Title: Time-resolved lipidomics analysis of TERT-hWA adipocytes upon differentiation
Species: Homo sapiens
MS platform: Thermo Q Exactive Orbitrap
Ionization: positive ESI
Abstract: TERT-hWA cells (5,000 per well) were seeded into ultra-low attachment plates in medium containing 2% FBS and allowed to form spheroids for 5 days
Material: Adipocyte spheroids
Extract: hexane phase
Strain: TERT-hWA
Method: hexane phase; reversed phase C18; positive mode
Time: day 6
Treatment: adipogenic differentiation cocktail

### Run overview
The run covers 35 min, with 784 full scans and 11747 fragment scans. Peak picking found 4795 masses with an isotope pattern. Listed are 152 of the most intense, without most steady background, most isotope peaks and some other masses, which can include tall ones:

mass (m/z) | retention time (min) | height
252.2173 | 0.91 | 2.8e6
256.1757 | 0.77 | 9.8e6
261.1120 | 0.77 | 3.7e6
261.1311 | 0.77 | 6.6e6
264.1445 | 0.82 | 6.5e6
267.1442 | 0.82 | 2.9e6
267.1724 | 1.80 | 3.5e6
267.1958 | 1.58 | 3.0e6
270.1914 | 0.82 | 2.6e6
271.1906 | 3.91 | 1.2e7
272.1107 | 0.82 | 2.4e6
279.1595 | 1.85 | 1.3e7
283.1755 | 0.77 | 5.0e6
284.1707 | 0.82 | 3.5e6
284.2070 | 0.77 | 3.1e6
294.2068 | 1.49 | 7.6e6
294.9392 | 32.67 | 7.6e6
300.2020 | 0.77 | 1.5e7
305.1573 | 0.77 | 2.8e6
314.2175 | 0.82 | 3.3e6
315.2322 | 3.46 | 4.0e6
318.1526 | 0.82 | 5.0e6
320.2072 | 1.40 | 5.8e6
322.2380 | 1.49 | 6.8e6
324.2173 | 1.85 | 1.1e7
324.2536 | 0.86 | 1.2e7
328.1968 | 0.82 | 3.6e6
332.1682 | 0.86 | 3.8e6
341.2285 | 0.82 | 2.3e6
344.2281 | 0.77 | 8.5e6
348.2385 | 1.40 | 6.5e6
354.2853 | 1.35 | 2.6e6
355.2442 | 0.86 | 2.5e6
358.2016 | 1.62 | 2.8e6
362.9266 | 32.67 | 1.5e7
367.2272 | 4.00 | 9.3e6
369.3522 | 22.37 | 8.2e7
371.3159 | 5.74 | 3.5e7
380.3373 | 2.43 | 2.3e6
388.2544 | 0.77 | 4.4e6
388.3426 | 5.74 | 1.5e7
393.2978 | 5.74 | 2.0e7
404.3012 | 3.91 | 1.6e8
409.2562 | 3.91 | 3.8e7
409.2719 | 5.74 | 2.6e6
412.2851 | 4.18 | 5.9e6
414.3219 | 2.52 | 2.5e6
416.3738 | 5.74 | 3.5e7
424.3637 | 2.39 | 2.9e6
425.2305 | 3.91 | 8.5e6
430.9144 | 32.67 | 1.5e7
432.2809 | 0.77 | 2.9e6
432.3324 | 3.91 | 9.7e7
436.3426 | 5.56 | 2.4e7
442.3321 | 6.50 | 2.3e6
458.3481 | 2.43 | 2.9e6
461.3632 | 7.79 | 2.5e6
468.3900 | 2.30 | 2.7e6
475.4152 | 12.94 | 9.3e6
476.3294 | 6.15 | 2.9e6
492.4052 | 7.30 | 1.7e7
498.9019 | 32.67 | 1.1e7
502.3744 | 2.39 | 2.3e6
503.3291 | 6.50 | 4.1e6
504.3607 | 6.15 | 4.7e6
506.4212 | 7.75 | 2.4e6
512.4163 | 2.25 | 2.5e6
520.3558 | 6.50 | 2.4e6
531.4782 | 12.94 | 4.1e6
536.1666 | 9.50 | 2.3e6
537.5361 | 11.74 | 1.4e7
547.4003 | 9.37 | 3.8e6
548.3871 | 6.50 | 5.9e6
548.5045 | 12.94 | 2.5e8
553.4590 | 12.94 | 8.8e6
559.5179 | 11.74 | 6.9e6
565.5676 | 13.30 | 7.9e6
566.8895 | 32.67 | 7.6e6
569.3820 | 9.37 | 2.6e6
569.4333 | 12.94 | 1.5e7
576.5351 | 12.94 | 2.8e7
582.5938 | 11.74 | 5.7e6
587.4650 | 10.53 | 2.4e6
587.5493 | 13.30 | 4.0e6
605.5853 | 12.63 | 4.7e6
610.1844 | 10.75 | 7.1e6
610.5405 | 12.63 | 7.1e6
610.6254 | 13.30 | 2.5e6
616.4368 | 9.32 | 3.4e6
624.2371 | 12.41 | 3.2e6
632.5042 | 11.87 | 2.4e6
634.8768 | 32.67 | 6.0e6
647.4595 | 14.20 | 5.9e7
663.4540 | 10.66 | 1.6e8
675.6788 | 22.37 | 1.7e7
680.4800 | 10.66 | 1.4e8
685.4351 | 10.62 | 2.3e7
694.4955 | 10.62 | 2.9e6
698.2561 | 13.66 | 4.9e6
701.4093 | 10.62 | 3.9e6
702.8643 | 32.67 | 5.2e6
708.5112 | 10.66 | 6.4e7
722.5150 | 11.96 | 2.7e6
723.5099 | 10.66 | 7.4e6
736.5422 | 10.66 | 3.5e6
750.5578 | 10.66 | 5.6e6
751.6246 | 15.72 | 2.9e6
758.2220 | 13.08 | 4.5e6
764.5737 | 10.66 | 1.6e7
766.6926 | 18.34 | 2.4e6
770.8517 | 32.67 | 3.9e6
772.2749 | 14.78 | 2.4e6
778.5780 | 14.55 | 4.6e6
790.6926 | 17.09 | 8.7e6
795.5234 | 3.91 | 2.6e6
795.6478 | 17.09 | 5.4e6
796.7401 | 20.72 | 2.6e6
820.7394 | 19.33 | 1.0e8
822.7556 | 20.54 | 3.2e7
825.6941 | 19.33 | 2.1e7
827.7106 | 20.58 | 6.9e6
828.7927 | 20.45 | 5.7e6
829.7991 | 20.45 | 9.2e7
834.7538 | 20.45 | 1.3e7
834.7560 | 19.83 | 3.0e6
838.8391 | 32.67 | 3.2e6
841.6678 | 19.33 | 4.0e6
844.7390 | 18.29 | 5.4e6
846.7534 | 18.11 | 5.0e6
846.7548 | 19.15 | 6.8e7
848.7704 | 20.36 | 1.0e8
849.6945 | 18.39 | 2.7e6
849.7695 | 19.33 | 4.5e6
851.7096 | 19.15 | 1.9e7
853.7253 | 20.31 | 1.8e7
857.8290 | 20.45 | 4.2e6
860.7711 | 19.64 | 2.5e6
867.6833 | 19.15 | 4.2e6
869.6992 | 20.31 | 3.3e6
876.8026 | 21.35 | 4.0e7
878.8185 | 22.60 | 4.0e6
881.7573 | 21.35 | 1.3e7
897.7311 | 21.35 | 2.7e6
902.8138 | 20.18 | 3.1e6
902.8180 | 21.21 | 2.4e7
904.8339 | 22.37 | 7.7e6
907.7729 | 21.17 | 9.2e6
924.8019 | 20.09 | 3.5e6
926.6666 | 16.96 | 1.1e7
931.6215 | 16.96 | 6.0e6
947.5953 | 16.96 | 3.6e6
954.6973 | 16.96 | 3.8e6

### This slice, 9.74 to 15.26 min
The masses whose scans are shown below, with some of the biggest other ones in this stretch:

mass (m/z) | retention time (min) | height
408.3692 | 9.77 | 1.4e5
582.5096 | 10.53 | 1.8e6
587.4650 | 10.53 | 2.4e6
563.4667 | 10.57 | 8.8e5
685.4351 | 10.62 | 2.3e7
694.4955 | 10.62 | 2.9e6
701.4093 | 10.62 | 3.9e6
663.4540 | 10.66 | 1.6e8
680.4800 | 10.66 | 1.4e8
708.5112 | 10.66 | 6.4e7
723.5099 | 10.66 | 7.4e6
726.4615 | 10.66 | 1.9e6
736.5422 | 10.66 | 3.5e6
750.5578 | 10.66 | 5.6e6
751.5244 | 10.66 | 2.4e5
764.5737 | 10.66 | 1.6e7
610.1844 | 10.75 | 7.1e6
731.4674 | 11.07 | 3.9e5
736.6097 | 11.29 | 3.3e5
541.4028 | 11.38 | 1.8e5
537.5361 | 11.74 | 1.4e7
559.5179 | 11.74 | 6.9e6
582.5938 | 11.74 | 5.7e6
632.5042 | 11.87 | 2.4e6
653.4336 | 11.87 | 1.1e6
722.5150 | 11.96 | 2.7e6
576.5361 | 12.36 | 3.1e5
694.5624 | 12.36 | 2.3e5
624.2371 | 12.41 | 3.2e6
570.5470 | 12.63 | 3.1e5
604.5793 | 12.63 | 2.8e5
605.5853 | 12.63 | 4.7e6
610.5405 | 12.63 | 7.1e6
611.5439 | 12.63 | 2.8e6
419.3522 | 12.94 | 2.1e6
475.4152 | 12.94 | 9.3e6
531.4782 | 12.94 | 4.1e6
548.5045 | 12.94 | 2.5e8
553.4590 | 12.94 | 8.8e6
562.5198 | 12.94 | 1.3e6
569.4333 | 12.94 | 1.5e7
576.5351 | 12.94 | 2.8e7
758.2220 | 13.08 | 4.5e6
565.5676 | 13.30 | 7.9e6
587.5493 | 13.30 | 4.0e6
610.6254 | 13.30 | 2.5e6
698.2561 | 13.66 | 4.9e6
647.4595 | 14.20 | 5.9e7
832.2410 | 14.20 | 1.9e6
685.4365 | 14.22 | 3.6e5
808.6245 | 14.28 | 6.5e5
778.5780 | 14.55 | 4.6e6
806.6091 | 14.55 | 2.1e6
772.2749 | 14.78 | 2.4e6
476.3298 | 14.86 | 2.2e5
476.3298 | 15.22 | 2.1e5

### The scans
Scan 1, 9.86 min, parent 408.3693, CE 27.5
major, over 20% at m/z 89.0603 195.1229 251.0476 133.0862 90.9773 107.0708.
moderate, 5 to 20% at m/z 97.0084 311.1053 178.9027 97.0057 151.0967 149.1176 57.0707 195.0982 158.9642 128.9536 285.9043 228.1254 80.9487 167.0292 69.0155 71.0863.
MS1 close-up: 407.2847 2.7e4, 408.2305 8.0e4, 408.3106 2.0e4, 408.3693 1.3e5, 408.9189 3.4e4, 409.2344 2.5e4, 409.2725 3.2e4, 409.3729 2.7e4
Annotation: Tentative composition C22H50NO5+. Estimated probability 0.64. The spectrum may be mixed.
Structure candidates for C22H46O5 [M+NH4]+, most likely first:
2-[2-[2-(2-tetradecoxyethoxy)ethoxy]ethoxy]ethanol, CCCCCCCCCCCCCCOCCOCCOCCOCCO, p=0.39
CCCCCCCCCCCCC(C)OCCOCCOCCOCCO (in silico), p=0.03
other, p=0.58
Peaks:
57.0707 C4H9+
71.0863 C5H11+
107.0708 C4H11O3+
149.1176 C7H17O3+
151.0967 C6H15O4+
195.1229 C8H19O5+

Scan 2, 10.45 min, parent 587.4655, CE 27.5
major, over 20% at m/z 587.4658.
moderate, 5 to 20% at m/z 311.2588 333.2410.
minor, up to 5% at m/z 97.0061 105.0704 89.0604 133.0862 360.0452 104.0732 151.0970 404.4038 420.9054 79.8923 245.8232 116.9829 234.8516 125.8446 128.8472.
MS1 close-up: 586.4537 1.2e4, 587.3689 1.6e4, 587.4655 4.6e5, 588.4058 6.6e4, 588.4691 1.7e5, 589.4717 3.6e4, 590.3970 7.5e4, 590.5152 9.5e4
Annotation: Tentative composition C35H64NaO5+.
Peaks:
105.0704 C8H9+
116.9829 C3HO5+
151.0970 C6H15O4+
311.2588 C19H35O3+
333.2410 C19H34NaO3+
587.4658 C35H64NaO5+ (precursor)

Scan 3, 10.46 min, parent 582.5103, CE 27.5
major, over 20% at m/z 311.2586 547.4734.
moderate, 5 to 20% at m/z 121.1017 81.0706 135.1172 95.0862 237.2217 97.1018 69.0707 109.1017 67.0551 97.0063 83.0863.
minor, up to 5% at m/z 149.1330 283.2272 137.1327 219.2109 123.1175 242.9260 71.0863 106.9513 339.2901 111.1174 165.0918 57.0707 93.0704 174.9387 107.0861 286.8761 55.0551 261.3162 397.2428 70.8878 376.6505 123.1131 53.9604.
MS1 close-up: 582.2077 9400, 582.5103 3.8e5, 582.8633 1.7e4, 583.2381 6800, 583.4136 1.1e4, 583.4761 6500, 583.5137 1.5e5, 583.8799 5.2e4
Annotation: [M+NH4]+ of DG 16:1_16:1, C35H64O5 (rule-based lipid annotation).
Peaks:
67.0551 C5H7+
69.0707 C5H9+
81.0706 C6H9+
83.0863 C6H11+
95.0862 C7H11+
97.1018 C7H13+
109.1017 C8H13+
121.1017 C9H13+
135.1172 C10H15+
137.1327 C10H17+
149.1330 C11H17+
219.2109 C16H27+
237.2217 C16H29O+
283.2272 C17H31O3+
311.2586 C19H35O3+
547.4734 C35H63O4+ (H2O + NH3 lost)

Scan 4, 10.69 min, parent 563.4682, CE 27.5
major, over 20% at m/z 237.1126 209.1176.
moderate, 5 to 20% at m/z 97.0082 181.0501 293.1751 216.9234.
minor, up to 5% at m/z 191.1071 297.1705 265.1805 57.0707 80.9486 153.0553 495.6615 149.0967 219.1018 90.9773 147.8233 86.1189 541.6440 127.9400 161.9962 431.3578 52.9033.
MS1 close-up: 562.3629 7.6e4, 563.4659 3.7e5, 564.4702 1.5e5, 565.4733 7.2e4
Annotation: C35H63O5+; most likely C35H62O5 as [M+H]+. No structure assigned. Estimated probability 0.95.
Peaks:
181.0501 C9H9O4+
191.1071 C12H15O2+
209.1176 C12H17O3+
237.1126 C13H17O4+
293.1751 C17H25O4+

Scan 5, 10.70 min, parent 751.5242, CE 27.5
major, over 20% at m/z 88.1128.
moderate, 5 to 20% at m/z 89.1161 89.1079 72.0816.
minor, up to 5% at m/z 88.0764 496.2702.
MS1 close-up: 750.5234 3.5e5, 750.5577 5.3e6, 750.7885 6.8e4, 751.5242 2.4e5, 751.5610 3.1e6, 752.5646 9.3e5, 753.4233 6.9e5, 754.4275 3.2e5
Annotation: Tentative composition C41H77NaO8P+. This ion alone may not settle the call. Some main peaks are unassigned, so the spectrum may be mixed. The spectrum may be mixed.

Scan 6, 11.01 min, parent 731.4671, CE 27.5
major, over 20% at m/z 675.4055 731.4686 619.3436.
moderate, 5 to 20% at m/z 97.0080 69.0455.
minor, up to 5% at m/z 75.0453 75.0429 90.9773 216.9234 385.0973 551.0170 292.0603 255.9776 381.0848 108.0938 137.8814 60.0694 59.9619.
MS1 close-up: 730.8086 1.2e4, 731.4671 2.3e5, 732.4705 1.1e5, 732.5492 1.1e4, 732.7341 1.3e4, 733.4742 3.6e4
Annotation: Mass differences fit C4H8 to 675.4055. Fragments with one fitting formula: 69.0455 C3H5N2+.

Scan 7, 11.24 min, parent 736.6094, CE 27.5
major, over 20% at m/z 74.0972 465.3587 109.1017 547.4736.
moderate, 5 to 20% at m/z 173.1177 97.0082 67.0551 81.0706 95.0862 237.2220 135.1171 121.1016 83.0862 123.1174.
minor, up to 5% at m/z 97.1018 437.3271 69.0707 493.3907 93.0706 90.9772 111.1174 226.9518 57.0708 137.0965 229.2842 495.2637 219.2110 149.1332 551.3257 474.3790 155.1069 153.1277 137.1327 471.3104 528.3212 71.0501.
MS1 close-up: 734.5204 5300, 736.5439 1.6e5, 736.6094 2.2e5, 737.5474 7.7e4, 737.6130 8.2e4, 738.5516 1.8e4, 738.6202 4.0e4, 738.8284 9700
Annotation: Ion formula C44H82NO7+; adduct and structure open. Estimated probability 0.93.
Peaks:
67.0551 C5H7+
69.0707 C5H9+
81.0706 C6H9+
83.0862 C6H11+
93.0706 C7H9+
95.0862 C7H11+
97.1018 C7H13+
109.1017 C8H13+
121.1016 C9H13+
123.1174 C9H15+
135.1171 C10H15+
173.1177 C9H17O3+
237.2220 C16H29O+
437.3271 C26H45O5+
465.3587 C28H49O5+
493.3907 C30H53O5+
547.4736 C35H63O4+

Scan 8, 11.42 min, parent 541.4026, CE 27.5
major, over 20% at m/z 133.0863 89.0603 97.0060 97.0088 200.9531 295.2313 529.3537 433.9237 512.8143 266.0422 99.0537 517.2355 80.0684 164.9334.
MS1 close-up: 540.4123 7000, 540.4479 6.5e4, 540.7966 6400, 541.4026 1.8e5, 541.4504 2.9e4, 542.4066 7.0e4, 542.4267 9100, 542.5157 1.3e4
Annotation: Ion formula C33H58KO3+; adduct and structure open. This ion alone may not settle the call. Some main peaks are unassigned, so the spectrum may be mixed.

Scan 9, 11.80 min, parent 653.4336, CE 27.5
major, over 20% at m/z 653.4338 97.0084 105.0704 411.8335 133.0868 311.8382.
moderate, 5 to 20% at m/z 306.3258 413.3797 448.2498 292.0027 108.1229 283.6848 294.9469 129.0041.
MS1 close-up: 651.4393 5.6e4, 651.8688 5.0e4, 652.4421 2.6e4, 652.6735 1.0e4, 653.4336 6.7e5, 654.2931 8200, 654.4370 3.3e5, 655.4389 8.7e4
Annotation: Fragments with one fitting formula: 133.0868 C6H13O3+, 105.0704 C8H9+. Possible markers: 133.0868 (polyethylene glycol unit).

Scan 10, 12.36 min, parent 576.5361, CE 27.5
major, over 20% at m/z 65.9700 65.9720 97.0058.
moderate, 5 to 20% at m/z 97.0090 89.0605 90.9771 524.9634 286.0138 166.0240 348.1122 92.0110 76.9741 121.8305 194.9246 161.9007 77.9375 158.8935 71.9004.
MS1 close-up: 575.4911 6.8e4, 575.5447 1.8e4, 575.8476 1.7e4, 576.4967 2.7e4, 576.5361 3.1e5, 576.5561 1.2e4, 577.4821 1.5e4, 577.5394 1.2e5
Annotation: Likely inorganic or metal-containing ion. Estimated probability 0.65.

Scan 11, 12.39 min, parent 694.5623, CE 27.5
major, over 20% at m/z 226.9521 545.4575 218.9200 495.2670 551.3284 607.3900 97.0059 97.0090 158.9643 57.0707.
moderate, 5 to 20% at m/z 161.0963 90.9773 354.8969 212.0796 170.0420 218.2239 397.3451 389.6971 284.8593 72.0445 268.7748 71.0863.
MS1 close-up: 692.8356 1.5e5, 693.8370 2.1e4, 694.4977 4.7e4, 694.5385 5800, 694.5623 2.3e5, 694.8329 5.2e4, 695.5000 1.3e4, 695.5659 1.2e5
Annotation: Fragments with one fitting formula: 161.0963 C11H13O+, 72.0445 C3H6NO+, 71.0863 C5H11+.

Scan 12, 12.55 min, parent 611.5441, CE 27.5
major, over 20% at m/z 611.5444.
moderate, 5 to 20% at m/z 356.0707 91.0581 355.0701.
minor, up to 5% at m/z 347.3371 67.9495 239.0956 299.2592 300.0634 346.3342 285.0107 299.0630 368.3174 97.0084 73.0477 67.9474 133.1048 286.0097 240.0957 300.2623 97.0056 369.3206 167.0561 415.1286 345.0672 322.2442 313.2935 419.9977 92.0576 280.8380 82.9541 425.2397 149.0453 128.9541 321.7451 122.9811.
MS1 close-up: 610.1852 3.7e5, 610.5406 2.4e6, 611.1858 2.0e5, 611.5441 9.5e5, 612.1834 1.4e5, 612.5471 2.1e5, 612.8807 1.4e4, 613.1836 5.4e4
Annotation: Fragments with one fitting formula: 149.0453 C5H9O5+.

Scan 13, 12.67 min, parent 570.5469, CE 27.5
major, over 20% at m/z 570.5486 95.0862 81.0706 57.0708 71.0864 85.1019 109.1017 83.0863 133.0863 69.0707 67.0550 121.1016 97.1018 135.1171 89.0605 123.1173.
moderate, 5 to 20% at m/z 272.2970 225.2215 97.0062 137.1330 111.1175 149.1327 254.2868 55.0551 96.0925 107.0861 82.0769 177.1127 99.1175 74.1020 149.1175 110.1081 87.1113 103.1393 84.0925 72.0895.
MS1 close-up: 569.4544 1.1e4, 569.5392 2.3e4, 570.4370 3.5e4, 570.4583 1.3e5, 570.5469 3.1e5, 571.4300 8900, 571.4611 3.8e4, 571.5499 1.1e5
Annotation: Tentative composition C35H72NO4+. This spectrum alone may not be enough to confirm it. Estimated probability 0.80.
Peaks:
55.0551 C4H7+
57.0708 C4H9+
67.0550 C5H7+
69.0707 C5H9+
71.0864 C5H11+
81.0706 C6H9+
83.0863 C6H11+
85.1019 C6H13+
95.0862 C7H11+
97.1018 C7H13+
99.1175 C7H15+
107.0861 C8H11+
109.1017 C8H13+
111.1175 C8H15+
121.1016 C9H13+
123.1173 C9H15+
135.1171 C10H15+
137.1330 C10H17+
149.1175 C7H17O3+
149.1327 C11H17+
225.2215 C15H29O+
272.2970 C17H38NO+
570.5486 C35H72NO4+ (precursor)

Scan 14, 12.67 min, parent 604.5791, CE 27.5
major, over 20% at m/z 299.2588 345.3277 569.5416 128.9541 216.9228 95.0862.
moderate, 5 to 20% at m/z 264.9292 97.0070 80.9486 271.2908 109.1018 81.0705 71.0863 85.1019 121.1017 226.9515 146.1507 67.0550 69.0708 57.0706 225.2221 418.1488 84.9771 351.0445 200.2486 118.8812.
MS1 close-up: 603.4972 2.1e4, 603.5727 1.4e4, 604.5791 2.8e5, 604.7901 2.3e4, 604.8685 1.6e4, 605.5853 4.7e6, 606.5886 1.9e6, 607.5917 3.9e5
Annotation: Fragments with one fitting formula: 121.1017 C9H13+, 109.1018 C8H13+, 95.0862 C7H11+, 85.1019 C6H13+, 81.0705 C6H9+, 71.0863 C5H11+, 67.0550 C5H7+, 57.0706 C4H9+.

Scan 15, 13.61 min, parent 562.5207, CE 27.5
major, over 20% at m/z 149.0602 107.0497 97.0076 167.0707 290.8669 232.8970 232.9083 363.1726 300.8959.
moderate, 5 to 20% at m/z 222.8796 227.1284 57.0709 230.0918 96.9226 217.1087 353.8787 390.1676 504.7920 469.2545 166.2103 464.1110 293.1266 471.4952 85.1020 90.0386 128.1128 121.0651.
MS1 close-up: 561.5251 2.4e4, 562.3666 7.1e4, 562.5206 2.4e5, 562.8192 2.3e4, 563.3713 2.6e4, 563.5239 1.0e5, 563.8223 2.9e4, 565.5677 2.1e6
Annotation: C36H68NO3+; most likely C36H64O3 as [M+NH4]+. No structure assigned.

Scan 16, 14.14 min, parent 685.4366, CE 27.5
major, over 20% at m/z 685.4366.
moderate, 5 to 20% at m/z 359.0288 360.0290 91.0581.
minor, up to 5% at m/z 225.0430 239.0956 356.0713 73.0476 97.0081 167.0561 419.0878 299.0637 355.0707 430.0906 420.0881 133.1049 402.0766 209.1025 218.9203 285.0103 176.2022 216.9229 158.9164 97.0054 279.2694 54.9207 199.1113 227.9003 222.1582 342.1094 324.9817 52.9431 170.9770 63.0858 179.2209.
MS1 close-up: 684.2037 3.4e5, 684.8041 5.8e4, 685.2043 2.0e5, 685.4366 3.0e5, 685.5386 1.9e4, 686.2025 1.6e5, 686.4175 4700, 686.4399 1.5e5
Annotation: Ion formula C42H63NaO4P+; adduct and structure open. This ion alone may not settle the call.

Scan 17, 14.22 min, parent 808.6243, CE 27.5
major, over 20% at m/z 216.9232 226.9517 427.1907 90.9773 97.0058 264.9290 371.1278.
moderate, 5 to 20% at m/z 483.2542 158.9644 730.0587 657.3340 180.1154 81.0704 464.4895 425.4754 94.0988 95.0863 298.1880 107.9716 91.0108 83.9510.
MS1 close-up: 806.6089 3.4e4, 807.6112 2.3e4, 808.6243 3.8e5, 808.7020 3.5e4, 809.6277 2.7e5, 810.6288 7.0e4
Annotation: Fragments with one fitting formula: 95.0863 C7H11+, 81.0704 C6H9+.

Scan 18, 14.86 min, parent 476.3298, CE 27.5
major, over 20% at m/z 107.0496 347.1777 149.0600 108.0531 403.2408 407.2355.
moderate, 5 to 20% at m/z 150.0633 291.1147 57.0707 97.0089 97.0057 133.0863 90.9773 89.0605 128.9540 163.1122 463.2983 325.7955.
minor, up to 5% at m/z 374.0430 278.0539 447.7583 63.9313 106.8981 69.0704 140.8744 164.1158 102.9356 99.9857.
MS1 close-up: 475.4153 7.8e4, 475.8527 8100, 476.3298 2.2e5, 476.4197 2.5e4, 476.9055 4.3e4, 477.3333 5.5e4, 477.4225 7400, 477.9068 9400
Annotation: Fragments with one fitting formula: 163.1122 C11H15O+, 133.0863 C6H13O3+, 107.0496 C7H7O+, 89.0605 C4H9O2+. Formula candidates: C28H47NO3P+ 0.23.

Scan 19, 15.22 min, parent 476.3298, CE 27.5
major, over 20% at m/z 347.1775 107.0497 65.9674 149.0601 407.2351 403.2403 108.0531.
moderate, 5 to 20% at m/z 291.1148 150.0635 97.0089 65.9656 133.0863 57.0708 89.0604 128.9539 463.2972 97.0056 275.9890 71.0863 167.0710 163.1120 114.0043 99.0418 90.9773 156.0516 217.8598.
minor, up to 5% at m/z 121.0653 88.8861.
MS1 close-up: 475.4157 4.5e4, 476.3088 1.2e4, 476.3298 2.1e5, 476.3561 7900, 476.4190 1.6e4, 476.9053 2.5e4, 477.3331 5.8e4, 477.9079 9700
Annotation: Fragments with one fitting formula: 133.0863 C6H13O3+, 107.0497 C7H7O+, 89.0604 C4H9O2+, 71.0863 C5H11+.

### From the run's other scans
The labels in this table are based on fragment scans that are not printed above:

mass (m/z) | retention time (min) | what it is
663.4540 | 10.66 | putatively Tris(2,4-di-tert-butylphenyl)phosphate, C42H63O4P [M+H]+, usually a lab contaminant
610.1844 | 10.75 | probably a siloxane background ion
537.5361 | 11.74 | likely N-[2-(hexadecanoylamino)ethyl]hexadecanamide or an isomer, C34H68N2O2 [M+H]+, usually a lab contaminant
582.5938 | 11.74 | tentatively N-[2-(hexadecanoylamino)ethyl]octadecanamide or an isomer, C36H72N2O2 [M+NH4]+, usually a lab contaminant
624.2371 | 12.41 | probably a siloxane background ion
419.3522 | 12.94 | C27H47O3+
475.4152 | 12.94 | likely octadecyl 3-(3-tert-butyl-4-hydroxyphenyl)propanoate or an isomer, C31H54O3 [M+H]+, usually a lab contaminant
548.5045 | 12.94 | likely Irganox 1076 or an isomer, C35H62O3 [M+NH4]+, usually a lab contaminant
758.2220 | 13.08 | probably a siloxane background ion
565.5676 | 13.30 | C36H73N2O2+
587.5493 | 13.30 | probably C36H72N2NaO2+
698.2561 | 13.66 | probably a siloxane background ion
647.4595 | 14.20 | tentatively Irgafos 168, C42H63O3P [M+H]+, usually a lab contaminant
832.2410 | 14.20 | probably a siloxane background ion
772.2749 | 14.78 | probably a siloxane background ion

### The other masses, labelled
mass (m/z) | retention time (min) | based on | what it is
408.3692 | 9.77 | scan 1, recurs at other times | tentatively C22H50NO5+ (the spectrum may be mixed) (perhaps background, or a peak's tail)
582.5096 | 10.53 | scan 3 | DG 16:1_16:1, C35H64O5 [M+NH4]+
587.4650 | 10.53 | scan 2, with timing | probably [M+Na]+ of the molecule that gives 582.5096 (DG 16:1_16:1)
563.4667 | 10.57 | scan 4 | probably C35H62O5 [M+H]+
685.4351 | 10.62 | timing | probably [M+Na]+ of the molecule that gives 663.4540 (putatively Tris(2,4-di-tert-butylphenyl)phosphate), usually a lab contaminant
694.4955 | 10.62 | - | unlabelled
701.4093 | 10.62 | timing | probably [M+K]+ of the molecule that gives 663.4540 (putatively Tris(2,4-di-tert-butylphenyl)phosphate), usually a lab contaminant
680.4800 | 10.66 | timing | probably [M+NH4]+ of the molecule that gives 663.4540 (putatively Tris(2,4-di-tert-butylphenyl)phosphate), usually a lab contaminant
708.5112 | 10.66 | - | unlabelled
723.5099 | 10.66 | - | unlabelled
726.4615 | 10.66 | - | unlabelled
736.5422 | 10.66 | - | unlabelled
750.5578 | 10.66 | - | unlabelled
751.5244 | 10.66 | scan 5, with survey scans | probably an isotope peak of 750.5236, and not the ion that its scan alone suggests
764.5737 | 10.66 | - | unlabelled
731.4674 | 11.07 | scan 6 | unlabelled
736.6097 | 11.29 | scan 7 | C44H82NO7+
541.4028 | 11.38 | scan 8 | probably C33H58KO3+ (the spectrum may be mixed)
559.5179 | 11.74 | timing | probably [M+Na]+ of the molecule that gives 537.5361 (likely N-[2-(hexadecanoylamino)ethyl]hexadecanamide or an isomer), usually a lab contaminant
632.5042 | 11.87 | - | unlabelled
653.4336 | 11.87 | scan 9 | unlabelled
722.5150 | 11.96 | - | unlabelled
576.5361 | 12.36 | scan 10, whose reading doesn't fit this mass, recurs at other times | unlabelled (perhaps background, or a peak's tail)
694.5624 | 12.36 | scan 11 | unlabelled
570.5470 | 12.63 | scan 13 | tentatively C35H72NO4+
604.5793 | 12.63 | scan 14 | unlabelled
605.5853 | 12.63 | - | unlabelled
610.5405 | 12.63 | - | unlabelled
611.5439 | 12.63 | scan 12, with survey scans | probably an isotope peak of 610.5405
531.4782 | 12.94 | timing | probably [M+H]+ of the molecule that gives 548.5045 (likely Irganox 1076 or an isomer), usually a lab contaminant
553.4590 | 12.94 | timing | probably [M+Na]+ of the molecule that gives 548.5045 (likely Irganox 1076 or an isomer), usually a lab contaminant
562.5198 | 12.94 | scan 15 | probably C36H64O3 [M+NH4]+
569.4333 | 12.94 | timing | probably [M+K]+ of the molecule that gives 548.5045 (likely Irganox 1076 or an isomer), usually a lab contaminant
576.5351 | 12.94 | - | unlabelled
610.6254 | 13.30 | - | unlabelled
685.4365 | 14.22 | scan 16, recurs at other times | probably C42H63NaO4P+ (perhaps background, or a peak's tail)
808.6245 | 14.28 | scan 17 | unlabelled
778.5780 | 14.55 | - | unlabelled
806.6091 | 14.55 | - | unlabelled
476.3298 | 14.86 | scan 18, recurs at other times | unlabelled (perhaps background, or a peak's tail)
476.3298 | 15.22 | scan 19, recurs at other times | unlabelled (perhaps background, or a peak's tail)

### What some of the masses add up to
- At 10.53 min, 2 masses probably come from one molecule, DG 16:1_16:1 (C35H64O5): 582.5096 [M+NH4]+ and 587.4650 [M+Na]+.
- At 10.66 min, 4 masses probably come from one molecule, putatively Tris(2,4-di-tert-butylphenyl)phosphate (C42H63O4P), usually a lab contaminant: 663.4540 [M+H]+, 685.4351 [M+Na]+, 680.4800 [M+NH4]+ and 701.4093 [M+K]+.
- At 11.74 min, 2 masses probably come from one molecule, likely N-[2-(hexadecanoylamino)ethyl]hexadecanamide or an isomer (C34H68N2O2), usually a lab contaminant: 537.5361 [M+H]+ and 559.5179 [M+Na]+.
- At 12.94 min, 4 masses probably come from one molecule, likely Irganox 1076 or an isomer (C35H62O3), usually a lab contaminant: 548.5045 [M+NH4]+, 531.4782 [M+H]+, 553.4590 [M+Na]+ and 569.4333 [M+K]+.